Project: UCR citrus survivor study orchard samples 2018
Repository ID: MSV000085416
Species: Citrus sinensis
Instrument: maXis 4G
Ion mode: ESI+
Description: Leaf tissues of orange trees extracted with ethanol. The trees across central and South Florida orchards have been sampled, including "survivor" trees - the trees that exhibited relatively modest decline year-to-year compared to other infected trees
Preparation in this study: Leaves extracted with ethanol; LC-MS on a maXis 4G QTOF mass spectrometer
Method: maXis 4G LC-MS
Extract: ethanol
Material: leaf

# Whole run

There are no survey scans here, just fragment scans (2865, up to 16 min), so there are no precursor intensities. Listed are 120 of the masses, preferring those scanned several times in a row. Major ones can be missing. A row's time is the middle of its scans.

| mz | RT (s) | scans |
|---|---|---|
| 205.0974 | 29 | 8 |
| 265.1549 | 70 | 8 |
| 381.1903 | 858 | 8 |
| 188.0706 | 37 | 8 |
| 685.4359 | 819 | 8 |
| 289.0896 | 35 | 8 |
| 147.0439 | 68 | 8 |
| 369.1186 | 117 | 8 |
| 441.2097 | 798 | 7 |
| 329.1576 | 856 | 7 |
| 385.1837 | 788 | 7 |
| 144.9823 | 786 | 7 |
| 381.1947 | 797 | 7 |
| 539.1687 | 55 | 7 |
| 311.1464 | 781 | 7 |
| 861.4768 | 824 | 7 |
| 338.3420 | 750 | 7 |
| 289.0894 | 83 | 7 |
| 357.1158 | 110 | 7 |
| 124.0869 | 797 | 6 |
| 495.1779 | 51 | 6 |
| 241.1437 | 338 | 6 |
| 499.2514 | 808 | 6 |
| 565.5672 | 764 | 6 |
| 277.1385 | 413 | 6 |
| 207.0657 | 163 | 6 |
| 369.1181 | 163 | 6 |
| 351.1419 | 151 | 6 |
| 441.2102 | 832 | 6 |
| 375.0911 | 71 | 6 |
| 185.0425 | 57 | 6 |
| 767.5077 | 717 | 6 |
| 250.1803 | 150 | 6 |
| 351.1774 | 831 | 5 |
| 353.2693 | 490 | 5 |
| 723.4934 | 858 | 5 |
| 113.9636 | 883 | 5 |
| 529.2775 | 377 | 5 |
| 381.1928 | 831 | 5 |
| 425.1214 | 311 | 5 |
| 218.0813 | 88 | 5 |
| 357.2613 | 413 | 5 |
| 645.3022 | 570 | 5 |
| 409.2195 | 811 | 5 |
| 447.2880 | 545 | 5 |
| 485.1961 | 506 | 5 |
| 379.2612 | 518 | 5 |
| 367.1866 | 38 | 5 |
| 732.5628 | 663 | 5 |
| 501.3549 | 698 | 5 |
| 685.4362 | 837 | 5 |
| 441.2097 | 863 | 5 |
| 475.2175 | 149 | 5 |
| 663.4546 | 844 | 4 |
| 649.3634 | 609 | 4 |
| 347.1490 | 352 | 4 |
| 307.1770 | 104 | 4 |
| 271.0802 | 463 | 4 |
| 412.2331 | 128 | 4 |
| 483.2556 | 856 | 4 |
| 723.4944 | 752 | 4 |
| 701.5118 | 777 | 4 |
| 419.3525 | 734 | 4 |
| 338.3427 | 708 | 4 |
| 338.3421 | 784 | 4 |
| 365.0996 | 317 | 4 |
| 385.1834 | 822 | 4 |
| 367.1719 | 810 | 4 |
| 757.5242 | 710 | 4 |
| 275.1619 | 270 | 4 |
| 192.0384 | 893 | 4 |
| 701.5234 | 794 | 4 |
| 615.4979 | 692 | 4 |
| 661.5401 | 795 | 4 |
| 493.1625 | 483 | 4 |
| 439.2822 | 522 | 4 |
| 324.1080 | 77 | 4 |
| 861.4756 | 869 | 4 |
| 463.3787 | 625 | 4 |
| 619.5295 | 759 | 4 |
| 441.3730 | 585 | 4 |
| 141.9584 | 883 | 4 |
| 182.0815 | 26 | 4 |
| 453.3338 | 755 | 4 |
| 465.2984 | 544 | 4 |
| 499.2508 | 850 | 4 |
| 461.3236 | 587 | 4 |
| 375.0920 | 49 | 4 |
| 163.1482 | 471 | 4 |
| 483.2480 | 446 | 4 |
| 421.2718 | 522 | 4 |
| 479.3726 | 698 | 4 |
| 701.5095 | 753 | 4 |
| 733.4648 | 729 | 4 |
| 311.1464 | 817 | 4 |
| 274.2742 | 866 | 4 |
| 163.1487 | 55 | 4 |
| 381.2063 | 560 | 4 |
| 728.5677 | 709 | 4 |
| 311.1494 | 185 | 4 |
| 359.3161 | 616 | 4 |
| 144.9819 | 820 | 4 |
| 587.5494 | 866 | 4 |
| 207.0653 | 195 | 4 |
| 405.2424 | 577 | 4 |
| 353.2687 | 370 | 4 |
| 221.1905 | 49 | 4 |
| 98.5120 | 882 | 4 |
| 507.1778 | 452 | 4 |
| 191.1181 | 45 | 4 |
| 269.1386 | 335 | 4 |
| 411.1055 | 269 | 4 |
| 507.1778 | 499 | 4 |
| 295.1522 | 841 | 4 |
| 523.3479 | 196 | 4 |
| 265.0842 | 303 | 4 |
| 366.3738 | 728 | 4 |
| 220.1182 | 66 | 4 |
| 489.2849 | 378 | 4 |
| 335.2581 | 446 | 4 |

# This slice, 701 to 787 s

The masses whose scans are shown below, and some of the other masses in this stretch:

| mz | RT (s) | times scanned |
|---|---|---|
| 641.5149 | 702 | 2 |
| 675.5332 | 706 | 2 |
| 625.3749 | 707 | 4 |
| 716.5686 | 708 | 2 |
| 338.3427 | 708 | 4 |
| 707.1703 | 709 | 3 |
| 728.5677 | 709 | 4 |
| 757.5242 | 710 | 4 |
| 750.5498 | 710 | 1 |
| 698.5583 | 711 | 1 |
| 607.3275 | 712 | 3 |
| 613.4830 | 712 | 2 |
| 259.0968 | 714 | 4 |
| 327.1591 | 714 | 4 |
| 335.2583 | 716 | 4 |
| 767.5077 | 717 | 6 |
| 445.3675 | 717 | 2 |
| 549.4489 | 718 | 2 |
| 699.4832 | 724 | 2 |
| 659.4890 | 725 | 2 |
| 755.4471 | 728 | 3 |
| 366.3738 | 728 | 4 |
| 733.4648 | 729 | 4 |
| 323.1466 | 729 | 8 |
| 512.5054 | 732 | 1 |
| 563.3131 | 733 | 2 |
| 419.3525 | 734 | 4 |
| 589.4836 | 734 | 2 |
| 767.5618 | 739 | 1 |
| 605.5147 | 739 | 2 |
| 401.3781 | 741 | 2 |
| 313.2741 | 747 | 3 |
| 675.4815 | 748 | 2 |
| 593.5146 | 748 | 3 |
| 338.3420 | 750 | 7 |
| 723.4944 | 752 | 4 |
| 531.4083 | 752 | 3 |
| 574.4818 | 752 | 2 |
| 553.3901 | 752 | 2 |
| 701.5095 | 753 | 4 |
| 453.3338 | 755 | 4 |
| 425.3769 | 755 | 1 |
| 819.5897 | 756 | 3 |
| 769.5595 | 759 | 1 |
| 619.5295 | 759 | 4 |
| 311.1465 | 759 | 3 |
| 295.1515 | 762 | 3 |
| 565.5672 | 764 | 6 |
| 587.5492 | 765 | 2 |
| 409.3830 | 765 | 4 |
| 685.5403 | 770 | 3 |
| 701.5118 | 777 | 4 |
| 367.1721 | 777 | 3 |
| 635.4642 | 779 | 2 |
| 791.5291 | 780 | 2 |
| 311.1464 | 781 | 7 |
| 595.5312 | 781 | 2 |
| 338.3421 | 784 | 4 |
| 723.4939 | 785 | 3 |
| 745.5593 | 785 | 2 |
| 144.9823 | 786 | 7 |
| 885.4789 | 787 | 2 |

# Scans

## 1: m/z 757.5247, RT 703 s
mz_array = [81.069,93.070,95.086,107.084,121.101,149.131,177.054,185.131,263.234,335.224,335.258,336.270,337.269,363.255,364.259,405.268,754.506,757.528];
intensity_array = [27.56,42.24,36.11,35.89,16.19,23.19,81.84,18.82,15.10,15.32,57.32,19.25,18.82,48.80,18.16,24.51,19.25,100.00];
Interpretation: Best ion formula, uncertain: C45H73O9+. A better scan would help confirm this.

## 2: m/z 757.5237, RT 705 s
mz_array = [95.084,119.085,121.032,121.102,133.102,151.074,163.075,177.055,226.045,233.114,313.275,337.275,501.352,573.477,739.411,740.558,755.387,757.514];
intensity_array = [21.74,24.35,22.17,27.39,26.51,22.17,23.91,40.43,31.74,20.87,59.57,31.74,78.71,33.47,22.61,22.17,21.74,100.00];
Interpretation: Best ion formula, uncertain: C45H73O9+. A better scan would help confirm this.

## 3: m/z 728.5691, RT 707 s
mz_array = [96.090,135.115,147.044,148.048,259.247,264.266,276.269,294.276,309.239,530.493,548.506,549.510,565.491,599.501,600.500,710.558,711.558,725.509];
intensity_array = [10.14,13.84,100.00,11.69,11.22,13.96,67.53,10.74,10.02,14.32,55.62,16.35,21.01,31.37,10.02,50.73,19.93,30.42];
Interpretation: Best ion formula, uncertain: C41H78NO9+. A better scan would help confirm this.
Fragment ions: 147.044: C9H7O2+; 276.269: C19H34N+; 530.493: C35H64NO2+; 599.501: C39H67O4+; 600.500: C38H66NO4+; 710.558: C41H76NO8+

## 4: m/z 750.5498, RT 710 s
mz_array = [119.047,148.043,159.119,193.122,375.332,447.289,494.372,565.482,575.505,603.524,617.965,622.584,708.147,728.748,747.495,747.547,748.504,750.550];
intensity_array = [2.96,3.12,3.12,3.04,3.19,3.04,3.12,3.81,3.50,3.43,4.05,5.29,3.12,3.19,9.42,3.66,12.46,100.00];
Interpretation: Best ion formula, uncertain: C41H77NNaO9+. Another ion of the same compound would help confirm this.

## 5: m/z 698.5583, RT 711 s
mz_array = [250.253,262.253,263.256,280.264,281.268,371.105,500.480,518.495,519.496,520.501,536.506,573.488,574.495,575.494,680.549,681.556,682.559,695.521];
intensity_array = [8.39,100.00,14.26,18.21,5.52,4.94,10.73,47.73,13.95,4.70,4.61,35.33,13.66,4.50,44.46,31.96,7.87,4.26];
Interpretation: Tentatively the lipid HexCer 34:2;O2 (C40H75NO8, [M+H]+).
Fragment ions: 250.253: C17H32N+; 262.253: C18H32N+; 518.495: C34H64NO2+; 573.488: C37H65O4+; 574.495: C37H66O4+•; 681.556: C40H75NO7+•

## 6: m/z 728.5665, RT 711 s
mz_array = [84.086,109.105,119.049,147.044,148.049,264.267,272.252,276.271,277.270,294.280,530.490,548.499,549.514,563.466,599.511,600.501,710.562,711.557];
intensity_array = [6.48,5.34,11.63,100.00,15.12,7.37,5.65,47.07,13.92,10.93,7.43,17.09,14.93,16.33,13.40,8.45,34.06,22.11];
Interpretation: The ion is C41H78NO9+. A better scan would help confirm this.

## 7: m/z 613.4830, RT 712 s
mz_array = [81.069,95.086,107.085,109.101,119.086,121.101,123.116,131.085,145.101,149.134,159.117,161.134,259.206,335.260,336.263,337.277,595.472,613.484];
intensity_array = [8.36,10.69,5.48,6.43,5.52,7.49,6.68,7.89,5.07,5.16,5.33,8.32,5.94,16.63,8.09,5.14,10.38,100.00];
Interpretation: The ion is C39H65O5+.
Fragment ions: 81.069: C6H9+; 95.086: C7H11+; 107.085: C8H11+; 109.101: C8H13+; 119.086: C9H11+; 121.101: C9H13+; 123.116: C9H15+; 131.085: C10H11+; 145.101: C11H13+; 159.117: C12H15+; 259.206: C18H27O+; 595.472: C39H63O4+; 613.484: precursor

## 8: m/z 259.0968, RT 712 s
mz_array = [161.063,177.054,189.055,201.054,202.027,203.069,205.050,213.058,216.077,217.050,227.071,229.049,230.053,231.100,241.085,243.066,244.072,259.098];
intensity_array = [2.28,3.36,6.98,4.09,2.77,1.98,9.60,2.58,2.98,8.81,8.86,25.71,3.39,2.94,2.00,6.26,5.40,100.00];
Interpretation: Likely formula C15H14O4 ([M+H]+, ion C15H15O4+).
Structure candidates for C15H14O4 [M+H]+, most likely first: 0.24 Xanthoxyletin, COc1c2c(cc3oc(=O)ccc13)OC(C)(C)C=C2; 0.07 5-Methoxyseselin, COc1cc2c(c3oc(=O)ccc13)C=CC(C)(C)O2; 0.69 other
Fragment ions: 177.054: C10H9O3+; 189.055: C11H9O3+; 201.054: C12H9O3+; 202.027: C11H6O4+•; 203.069: C12H11O3+; 205.050: C11H9O4+; 217.050: C12H9O4+; 227.071: C14H11O3+; 229.049: C13H9O4+; 241.085: C15H13O3+; 243.066: C14H11O4+; 244.072: C14H12O4+•; 259.098: precursor

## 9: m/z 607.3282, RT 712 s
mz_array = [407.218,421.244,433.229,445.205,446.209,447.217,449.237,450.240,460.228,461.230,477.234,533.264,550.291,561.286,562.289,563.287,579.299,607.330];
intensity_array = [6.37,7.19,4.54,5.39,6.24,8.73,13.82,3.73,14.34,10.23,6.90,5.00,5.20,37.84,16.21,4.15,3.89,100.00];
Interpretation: Best ion formula, uncertain: C37H43N4O4+.
Fragment ions: 433.229: C30H29N2O+; 446.209: C29H26N4O+•; 447.217: C29H27N4O+; 460.228: C32H30NO2+; 461.230: C27H31N3O4+•; 477.234: C35H29N2+; 561.286: C35H37N4O3+; 607.330: precursor

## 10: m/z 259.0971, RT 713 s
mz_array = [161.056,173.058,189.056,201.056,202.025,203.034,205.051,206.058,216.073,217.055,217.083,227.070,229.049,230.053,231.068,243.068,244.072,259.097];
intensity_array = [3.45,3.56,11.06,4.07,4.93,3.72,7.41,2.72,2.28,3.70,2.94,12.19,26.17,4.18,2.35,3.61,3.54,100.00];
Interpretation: The ion is C15H15O4+. A better scan would help confirm this.

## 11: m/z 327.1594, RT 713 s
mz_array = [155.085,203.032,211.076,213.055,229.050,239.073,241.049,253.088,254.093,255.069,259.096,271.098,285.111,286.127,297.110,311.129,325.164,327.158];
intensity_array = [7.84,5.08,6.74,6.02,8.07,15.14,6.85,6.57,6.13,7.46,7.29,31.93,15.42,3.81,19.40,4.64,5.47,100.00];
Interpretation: The ion is C20H23O4+. A better scan would help confirm this.

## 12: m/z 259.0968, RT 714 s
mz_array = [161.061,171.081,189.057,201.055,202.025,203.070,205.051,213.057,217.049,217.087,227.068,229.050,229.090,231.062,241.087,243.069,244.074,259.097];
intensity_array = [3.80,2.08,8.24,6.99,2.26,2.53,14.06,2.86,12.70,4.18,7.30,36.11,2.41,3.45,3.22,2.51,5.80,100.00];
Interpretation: The ion is C15H15O4+. A better scan would help confirm this.
Fragment ions: 161.061: C10H9O2+; 171.081: C12H11O+; 201.055: C12H9O3+; 203.070: C12H11O3+; 217.049: C12H9O4+; 229.050: C13H9O4+; 241.087: C15H13O3+; 244.074: C14H12O4+•; 259.097: precursor

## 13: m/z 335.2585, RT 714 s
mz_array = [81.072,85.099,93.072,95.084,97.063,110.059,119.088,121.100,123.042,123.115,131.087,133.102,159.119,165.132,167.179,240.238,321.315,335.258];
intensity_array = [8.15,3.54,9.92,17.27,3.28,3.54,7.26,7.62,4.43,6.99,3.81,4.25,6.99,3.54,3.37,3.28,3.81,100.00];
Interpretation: Best ion formula, uncertain: C21H35O3+.

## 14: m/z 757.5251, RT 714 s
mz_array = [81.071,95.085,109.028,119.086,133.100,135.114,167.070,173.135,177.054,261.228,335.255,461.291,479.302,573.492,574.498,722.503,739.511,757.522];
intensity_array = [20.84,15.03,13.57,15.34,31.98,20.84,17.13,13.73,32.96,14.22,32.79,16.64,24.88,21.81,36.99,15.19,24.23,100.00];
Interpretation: Best ion formula, uncertain: C45H73O9+.

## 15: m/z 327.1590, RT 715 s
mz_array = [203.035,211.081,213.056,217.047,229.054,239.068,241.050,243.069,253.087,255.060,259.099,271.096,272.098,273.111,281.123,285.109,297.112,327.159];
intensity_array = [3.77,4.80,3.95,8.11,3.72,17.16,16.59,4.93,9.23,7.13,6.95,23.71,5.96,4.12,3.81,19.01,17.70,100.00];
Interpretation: The ion is C20H23O4+. A better scan would help confirm this.

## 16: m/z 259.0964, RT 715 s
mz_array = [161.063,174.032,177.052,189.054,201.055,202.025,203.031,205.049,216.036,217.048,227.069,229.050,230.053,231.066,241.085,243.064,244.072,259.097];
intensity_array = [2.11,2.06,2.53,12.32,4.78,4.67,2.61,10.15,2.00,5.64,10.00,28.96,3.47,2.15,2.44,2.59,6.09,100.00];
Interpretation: Likely formula C15H14O4 ([M+H]+, ion C15H15O4+). Likely class: Coumarins and derivatives.
Structure candidates for C15H14O4 [M+H]+, most likely first: 0.24 Xanthoxyletin, COc1c2c(cc3oc(=O)ccc13)OC(C)(C)C=C2; 0.07 5-Methoxyseselin, COc1cc2c(c3oc(=O)ccc13)C=CC(C)(C)O2; 0.69 other
Fragment ions: 189.054: C11H9O3+; 201.055: C12H9O3+; 205.049: C11H9O4+; 227.069: C14H11O3+; 229.050: C13H9O4+; 231.066: C13H11O4+; 243.064: C14H11O4+; 244.072: C14H12O4+•; 259.097: precursor

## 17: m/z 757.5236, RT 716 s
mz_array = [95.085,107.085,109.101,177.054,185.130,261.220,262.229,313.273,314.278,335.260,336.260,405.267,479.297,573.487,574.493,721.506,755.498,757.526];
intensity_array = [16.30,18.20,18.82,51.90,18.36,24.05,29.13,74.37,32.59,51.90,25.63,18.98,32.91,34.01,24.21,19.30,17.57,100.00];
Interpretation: Best ion formula, uncertain: C45H73O9+. A better scan would help confirm this.

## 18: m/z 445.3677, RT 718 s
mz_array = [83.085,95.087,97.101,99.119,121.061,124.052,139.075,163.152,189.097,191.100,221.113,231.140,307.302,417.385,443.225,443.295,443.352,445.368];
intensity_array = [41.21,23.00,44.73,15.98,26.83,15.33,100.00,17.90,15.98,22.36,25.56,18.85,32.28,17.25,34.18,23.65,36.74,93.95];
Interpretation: Best ion formula, uncertain: C29H49O3+.

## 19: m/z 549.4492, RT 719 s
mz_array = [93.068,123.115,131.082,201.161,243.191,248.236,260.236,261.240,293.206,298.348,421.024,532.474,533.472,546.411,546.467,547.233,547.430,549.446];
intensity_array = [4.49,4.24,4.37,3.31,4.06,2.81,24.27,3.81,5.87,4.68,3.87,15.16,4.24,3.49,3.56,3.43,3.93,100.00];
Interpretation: Low-mass fragments fit 131.082 C5H11N2O2+.

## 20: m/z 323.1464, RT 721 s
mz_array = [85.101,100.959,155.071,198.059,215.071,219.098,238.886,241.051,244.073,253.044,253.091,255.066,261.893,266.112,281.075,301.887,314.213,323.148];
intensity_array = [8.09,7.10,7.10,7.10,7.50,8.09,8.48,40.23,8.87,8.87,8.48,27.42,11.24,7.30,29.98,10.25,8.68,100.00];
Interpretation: Low-mass fragments fit 85.101 C6H13+.

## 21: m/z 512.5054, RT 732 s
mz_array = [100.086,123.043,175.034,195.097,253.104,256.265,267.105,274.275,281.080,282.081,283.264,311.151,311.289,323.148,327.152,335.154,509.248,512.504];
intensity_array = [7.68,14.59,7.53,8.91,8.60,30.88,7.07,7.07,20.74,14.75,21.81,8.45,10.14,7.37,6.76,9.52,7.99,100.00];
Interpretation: Best ion formula, uncertain: C32H66NO3+. A better scan would help confirm this.

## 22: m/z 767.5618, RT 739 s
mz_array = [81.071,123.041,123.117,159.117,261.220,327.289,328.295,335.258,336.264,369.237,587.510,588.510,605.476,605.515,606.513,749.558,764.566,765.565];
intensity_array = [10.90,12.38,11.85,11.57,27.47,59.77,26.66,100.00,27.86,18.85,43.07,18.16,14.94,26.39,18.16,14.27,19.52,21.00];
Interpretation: Low-mass fragments fit 123.117 C9H15+.

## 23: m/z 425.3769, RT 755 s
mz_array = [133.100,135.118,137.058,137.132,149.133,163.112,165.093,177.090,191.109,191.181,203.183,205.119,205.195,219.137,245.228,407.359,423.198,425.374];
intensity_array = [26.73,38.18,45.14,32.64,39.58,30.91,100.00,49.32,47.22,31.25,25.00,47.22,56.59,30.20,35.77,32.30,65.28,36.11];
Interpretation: Best ion formula, uncertain: C30H49O+. A better scan would help confirm this. Much of the strong signal is not assigned to this ion.

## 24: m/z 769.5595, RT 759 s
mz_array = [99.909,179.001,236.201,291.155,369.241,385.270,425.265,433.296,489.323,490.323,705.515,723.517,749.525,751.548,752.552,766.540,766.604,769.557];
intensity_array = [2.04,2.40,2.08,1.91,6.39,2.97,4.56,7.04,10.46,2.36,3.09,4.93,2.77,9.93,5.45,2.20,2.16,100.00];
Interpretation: Neutral losses: H2O to 751.548, C2H6O to 723.517.

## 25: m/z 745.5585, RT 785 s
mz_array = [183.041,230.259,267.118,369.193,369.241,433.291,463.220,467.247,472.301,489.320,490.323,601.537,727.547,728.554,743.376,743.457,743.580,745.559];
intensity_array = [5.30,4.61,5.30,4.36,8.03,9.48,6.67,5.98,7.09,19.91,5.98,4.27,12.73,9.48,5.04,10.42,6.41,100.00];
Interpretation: Best ion formula, uncertain: C43H78NaO8+.

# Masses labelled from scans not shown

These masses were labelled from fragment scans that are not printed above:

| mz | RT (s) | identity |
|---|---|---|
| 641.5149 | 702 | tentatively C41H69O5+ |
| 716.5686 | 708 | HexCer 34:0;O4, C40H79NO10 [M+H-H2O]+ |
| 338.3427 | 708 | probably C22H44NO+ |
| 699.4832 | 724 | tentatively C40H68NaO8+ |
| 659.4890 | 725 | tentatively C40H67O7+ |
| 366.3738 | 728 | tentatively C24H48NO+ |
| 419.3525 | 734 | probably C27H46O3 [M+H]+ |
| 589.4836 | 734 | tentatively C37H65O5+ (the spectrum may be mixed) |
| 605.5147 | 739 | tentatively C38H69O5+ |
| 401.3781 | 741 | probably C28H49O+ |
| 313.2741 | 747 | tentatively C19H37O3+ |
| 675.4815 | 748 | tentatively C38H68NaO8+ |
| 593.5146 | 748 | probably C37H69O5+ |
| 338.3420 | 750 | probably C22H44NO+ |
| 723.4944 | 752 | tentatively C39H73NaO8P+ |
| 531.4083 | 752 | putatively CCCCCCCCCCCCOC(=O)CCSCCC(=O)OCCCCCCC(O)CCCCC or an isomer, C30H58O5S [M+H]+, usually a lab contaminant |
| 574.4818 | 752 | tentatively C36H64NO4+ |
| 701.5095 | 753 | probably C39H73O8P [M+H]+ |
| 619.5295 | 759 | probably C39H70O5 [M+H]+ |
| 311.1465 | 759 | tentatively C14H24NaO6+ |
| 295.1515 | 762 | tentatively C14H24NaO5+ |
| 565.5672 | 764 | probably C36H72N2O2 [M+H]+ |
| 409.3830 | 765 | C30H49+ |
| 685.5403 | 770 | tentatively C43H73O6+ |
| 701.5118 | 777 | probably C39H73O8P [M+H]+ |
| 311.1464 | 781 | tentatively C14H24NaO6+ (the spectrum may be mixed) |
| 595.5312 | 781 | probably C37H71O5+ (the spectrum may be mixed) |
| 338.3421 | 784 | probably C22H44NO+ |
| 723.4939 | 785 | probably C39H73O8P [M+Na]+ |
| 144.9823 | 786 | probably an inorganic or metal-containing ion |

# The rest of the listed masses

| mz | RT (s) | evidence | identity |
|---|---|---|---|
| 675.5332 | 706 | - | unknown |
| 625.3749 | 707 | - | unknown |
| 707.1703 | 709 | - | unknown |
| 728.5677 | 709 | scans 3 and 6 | tentatively C41H78NO9+ |
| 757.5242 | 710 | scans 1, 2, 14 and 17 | tentatively C45H73O9+ |
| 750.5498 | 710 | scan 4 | tentatively C41H77NNaO9+ |
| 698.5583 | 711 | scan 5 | tentatively HexCer 34:2;O2, C40H75NO8 [M+H]+ |
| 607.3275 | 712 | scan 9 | tentatively C37H43N4O4+ |
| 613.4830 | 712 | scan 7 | C39H65O5+ |
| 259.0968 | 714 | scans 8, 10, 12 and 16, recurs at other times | probably C15H14O4 [M+H]+ (perhaps background, or a peak's tail) |
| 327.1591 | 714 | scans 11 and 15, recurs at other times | probably C20H23O4+ (perhaps background, or a peak's tail) |
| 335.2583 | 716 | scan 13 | tentatively C21H35O3+ |
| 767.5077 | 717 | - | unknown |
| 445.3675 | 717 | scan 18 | tentatively C29H49O3+ |
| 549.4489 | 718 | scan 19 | unknown |
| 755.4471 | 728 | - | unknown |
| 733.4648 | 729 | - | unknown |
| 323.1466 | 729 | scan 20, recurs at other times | unknown (perhaps background, or a peak's tail) |
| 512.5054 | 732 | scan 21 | tentatively C32H66NO3+ |
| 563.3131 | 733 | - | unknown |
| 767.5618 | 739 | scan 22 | unknown |
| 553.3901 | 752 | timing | probably [M+Na]+ of the molecule that gives 531.4083 (putatively CCCCCCCCCCCCOC(=O)CCSCCC(=O)OCCCCCCC(O)CCCCC or an isomer), usually a lab contaminant |
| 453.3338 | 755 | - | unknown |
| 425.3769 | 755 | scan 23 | tentatively C30H49O+ (the spectrum may be mixed) |
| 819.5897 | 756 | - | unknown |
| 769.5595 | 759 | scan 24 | unknown |
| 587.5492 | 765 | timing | probably [M+Na]+ of the molecule that gives 565.5672 (C36H72N2O2) |
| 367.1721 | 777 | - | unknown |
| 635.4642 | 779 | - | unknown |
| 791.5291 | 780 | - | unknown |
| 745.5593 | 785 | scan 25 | tentatively C43H78NaO8+ |
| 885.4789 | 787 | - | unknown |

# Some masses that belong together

- At 752 s, 2 masses probably come from one molecule, putatively CCCCCCCCCCCCOC(=O)CCSCCC(=O)OCCCCCCC(O)CCCCC or an isomer (C30H58O5S), usually a lab contaminant: 531.4083 [M+H]+ and 553.3901 [M+Na]+.
- At 764 s, 2 masses probably come from one molecule, C36H72N2O2: 565.5672 [M+H]+ and 587.5492 [M+Na]+.